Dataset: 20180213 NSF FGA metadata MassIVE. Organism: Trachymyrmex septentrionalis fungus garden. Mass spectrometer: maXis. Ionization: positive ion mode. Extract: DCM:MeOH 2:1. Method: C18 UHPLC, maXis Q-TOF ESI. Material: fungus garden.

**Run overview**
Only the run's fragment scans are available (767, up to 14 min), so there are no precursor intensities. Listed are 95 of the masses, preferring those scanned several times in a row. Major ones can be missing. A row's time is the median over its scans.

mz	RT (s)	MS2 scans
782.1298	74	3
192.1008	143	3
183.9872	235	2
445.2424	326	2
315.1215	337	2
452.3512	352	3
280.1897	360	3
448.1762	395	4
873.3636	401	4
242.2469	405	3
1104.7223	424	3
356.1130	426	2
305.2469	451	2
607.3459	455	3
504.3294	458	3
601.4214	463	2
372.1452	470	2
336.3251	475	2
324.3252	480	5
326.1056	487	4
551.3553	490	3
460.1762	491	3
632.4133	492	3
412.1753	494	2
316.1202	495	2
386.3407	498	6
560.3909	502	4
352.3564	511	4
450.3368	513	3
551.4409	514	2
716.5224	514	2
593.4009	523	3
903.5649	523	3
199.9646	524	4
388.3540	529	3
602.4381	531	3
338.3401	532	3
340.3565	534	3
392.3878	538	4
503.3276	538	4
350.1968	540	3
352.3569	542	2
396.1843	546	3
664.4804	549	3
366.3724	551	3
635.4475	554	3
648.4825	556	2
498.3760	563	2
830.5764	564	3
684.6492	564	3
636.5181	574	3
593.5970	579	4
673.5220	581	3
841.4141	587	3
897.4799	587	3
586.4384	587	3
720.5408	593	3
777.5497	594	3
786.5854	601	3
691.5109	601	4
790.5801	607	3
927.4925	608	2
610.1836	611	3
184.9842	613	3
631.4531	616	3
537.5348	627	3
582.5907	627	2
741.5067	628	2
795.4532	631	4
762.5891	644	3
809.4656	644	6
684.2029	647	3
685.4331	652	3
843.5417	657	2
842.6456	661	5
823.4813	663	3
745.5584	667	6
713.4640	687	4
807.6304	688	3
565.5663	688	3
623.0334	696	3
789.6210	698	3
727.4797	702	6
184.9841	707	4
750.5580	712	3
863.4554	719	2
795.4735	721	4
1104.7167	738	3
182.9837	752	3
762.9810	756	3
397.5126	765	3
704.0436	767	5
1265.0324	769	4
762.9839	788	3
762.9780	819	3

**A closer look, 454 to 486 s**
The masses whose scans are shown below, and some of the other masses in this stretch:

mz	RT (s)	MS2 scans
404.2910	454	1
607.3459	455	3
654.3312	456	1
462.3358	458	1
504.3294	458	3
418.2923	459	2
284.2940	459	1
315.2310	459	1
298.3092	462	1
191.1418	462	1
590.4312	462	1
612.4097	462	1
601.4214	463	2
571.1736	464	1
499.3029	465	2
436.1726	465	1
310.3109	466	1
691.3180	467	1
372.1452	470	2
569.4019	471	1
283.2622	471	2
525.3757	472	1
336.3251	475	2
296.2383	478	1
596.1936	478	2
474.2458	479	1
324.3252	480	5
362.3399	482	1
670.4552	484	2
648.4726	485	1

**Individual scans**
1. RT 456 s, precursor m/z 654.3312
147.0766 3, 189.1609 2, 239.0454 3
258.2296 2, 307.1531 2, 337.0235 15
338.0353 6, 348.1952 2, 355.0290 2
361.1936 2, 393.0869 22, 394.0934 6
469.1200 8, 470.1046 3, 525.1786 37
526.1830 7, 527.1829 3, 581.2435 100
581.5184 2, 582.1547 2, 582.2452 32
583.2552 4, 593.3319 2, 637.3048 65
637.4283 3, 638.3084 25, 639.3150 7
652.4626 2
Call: Tentative composition C33H54NO8P2+. This spectrum alone may not be enough to confirm it. Estimated probability 0.60.
Candidates for C33H50O8P2 [M+NH4]+, with the chance of each:
- CC(C)(C)c1ccc(OP2(=O)OCC3(CO2)COP(=O)(Oc2ccc(C(C)(C)C)cc2C(C)(C)C)OC3)c(C(C)(C)C)c1, p=30%
- none of these, p=70%
Assigned peaks:
- 637.3048 C33H51O8P2+ loss of NH3
- 583.2552 C29H45O8P2+ loss of C4H9N
- 581.2435 C29H43O8P2+ loss of C4H11N
- 525.1786 C25H35O8P2+ loss of C8H19N
- 469.1200 C21H27O8P2+ loss of C12H27N
- 393.0869 C15H23O8P2+

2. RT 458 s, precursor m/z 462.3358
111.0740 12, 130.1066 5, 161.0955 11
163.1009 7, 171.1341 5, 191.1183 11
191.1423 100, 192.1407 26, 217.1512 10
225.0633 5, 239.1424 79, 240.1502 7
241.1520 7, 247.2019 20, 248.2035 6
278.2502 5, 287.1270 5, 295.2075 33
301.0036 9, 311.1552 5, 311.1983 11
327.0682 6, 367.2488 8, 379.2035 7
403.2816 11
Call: C31H44NO2+; most likely C31H40O2 as [M+NH4]+. No structure assigned. Estimated probability 0.82.
Assigned peaks:
- 311.1983 C21H27O2+ loss of C10H17N
- 295.2075 C21H27O+ loss of C10H17NO
- 239.1424 C17H19O+
- 191.1423 C13H19O+
- 161.0955 C11H13O+

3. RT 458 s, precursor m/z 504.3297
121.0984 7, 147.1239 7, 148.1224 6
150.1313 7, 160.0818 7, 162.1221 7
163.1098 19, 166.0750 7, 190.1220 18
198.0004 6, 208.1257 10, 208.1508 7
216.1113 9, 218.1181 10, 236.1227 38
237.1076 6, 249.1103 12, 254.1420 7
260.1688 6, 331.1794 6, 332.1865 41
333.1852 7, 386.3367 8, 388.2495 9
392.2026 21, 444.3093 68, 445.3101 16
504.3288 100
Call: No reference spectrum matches. No confident formula. Mass differences fit C2H4O2 to 444.3093. By mass alone: 162.1221 C6H16N3O2+, 147.1239 C5H15N4O+.

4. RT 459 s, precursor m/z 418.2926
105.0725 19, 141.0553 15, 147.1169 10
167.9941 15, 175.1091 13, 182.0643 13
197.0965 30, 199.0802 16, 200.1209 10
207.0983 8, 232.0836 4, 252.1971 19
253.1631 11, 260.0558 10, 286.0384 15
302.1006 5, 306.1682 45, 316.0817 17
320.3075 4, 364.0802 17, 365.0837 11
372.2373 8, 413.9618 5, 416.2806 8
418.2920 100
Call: Tentative composition C23H41NNaO4+. This ion alone may not settle the call. Estimated probability 0.78.
Assigned peaks:
- 418.2920 C23H41NNaO4+ (precursor)
- 306.1682 C15H25NNaO4+ loss of C8H16
- 252.1971 C15H26NO2+ loss of C8H15NaO2
- 207.0983 C10H16NaO3+
- 197.0965 C14H13O+
- 175.1091 C10H16NaO+
- 147.1169 C11H15+
- 141.0553 C7H9O3+

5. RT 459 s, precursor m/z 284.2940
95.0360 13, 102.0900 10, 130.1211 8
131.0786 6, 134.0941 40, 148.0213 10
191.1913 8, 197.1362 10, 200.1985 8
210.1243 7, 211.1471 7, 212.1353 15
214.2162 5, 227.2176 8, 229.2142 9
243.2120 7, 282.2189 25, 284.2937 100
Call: Tentative composition C18H38NO+.

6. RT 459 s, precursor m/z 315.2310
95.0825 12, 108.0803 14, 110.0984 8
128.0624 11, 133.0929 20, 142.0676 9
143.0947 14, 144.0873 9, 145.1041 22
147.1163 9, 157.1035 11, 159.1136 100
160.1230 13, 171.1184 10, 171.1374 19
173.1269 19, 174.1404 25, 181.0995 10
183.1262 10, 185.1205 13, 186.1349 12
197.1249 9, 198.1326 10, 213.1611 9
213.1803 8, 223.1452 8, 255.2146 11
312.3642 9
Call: Tentative composition C21H31O2+. Some main peaks are unassigned, so the spectrum may be mixed.

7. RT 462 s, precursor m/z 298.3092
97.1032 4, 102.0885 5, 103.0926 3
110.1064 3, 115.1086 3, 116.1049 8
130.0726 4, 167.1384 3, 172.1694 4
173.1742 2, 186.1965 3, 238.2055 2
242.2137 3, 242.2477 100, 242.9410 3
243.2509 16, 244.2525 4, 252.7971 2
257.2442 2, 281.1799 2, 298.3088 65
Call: C19H40NO+; most likely C19H39NO as [M+H]+. No structure assigned. A better scan would help confirm this. Estimated probability 0.77.
Assigned peaks:
- 298.3088 C19H40NO+ (precursor)
- 242.2477 C15H32NO+ loss of C4H8
- 172.1694 C10H22NO+ loss of C9H18

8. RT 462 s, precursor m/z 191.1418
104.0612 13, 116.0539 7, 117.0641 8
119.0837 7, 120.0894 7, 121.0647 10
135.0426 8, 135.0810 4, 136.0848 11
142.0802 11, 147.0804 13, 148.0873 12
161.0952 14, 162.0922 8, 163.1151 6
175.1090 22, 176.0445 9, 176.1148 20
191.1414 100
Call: Tentative composition C13H19O+. A better scan would help confirm this.

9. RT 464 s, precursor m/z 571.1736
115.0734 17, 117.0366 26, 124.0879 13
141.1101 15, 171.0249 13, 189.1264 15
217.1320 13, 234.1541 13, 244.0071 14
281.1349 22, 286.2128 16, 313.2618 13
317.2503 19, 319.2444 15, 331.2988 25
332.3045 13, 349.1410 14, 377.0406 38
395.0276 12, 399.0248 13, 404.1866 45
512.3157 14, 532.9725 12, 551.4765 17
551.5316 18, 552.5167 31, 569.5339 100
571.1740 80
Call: Tentative composition C27H36N2NaO4S3+. This ion alone may not settle the call.

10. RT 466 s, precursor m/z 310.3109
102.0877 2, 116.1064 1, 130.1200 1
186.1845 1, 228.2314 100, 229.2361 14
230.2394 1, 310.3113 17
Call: C20H40NO+; most likely C20H39NO as [M+H]+. No structure assigned. Estimated probability 0.92.
Candidates for C20H39NO [M+H]+, with the chance of each:
- N-cyclohexyltetradecanamide, CCCCCCCCCCCCCC(=O)NC1CCCCC1, p=46%
- none of these, p=54%
Assigned peaks:
- 310.3113 C20H40NO+ (precursor)
- 228.2314 C14H30NO+ loss of C6H10

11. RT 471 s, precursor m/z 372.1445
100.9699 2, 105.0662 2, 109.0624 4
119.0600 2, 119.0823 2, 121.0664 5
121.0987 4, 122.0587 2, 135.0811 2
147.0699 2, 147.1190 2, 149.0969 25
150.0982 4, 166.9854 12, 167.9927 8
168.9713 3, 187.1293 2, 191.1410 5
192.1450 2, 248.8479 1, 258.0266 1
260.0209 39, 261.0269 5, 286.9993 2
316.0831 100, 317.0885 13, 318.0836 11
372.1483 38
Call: Tentative composition C15H27NNaO6S+. Estimated probability 0.51.
Assigned peaks:
- 372.1483 C15H27NNaO6S+ (precursor)
- 316.0831 C11H19NNaO6S+ loss of C4H8
- 260.0209 C7H11NNaO6S+ loss of C8H16
- 149.0969 C10H13O+

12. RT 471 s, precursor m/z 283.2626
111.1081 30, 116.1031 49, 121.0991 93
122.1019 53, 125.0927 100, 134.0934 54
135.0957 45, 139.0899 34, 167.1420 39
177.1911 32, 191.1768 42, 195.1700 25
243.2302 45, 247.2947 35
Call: Tentative composition C18H35O2+. Some main peaks are unassigned, so the spectrum may be mixed.

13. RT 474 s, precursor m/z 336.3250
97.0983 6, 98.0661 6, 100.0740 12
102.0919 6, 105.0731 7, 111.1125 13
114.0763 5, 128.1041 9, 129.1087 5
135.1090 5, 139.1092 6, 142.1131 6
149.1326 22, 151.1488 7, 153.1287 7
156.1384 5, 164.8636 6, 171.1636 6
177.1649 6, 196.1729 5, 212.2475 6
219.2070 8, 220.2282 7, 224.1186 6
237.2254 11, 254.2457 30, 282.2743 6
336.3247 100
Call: Tentative composition C22H42NO+. A better scan would help confirm this.

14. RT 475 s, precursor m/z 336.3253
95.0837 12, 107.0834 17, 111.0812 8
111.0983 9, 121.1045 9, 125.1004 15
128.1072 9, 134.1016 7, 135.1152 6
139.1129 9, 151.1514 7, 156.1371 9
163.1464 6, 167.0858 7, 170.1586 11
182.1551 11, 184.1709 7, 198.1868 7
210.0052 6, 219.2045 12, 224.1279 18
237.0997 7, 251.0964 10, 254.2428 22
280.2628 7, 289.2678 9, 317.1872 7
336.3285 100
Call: Tentative composition C22H42NO+. A better scan would help confirm this.

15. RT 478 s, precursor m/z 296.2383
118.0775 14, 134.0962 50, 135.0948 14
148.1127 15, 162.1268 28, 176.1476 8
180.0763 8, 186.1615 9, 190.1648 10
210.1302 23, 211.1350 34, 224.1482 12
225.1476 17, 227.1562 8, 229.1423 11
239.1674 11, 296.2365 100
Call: C21H30N+; most likely C21H29N as [M+H]+. No structure assigned. A better scan would help confirm this. Estimated probability 0.74.
Assigned peaks:
- 296.2365 C21H30N+ (precursor)
- 162.1268 C11H16N+ loss of C10H14
- 148.1127 C10H14N+ loss of C11H16
- 134.0962 C9H12N+ loss of C12H18

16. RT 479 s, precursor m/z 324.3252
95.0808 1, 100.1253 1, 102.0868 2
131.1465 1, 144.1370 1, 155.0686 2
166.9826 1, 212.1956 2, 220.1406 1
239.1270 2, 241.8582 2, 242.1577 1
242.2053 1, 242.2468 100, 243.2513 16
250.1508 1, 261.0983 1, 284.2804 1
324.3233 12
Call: C21H42NO+; most likely C21H41NO as [M+H]+. No structure assigned. A better scan would help confirm this. Estimated probability 0.89.
Assigned peaks:
- 324.3233 C21H42NO+ (precursor)
- 242.2468 C15H32NO+ loss of C6H10

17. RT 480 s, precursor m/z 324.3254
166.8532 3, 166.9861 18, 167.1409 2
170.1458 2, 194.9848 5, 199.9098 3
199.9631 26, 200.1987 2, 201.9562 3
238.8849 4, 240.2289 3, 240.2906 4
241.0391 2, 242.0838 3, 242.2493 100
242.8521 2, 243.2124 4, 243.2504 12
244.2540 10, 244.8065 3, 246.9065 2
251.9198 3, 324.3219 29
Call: C21H42NO+; most likely C21H41NO as [M+H]+. No structure assigned. Estimated probability 0.77.
Candidates for C21H41NO [M+H]+, with the chance of each:
- CCCCCCCCCCCCCCC(=O)NC1CCCCC1 (in silico), p=15%
- none of these, p=85%
Assigned peaks:
- 324.3219 C21H42NO+ (precursor)
- 242.2493 C15H32NO+ loss of C6H10

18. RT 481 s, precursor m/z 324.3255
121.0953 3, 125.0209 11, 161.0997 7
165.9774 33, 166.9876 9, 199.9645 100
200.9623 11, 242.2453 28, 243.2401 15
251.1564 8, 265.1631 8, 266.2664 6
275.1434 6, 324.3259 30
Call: C21H42NO+; most likely C21H41NO as [M+H]+. No structure assigned. Some main peaks are unassigned, so the spectrum may be mixed.

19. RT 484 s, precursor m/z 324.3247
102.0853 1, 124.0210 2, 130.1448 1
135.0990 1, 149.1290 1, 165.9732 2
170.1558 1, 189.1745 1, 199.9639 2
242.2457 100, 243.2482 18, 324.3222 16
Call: C21H42NO+; most likely C21H41NO as [M+H]+. No structure assigned. Estimated probability 0.86.
Candidates for C21H41NO [M+H]+, with the chance of each:
- CCCCCCCCCCCCCCC(=O)NC1CCCCC1 (in silico), p=14%
- none of these, p=86%
Assigned peaks:
- 324.3222 C21H42NO+ (precursor)
- 242.2457 C15H32NO+ loss of C6H10

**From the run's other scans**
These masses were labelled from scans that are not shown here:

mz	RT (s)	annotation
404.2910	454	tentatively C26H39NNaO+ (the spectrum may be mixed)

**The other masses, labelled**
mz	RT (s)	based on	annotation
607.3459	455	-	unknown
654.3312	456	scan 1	tentatively C33H54NO8P2+
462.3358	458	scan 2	probably C31H40O2 [M+NH4]+
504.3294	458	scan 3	unknown
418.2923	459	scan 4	tentatively C23H41NNaO4+
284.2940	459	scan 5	tentatively C18H38NO+
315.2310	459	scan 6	tentatively C21H31O2+ (the spectrum may be mixed)
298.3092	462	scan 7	probably C19H39NO [M+H]+
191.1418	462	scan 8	tentatively C13H19O+
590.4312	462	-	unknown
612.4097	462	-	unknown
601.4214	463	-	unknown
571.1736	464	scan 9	tentatively C27H36N2NaO4S3+
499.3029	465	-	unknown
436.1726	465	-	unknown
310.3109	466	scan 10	probably C20H39NO [M+H]+
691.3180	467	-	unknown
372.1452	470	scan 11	tentatively C15H27NNaO6S+
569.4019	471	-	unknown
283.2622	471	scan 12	tentatively C18H35O2+ (the spectrum may be mixed)
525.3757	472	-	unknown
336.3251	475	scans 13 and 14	tentatively C22H42NO+
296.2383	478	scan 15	probably C21H29N [M+H]+
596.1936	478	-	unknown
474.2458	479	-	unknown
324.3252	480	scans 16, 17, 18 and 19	probably C21H41NO [M+H]+
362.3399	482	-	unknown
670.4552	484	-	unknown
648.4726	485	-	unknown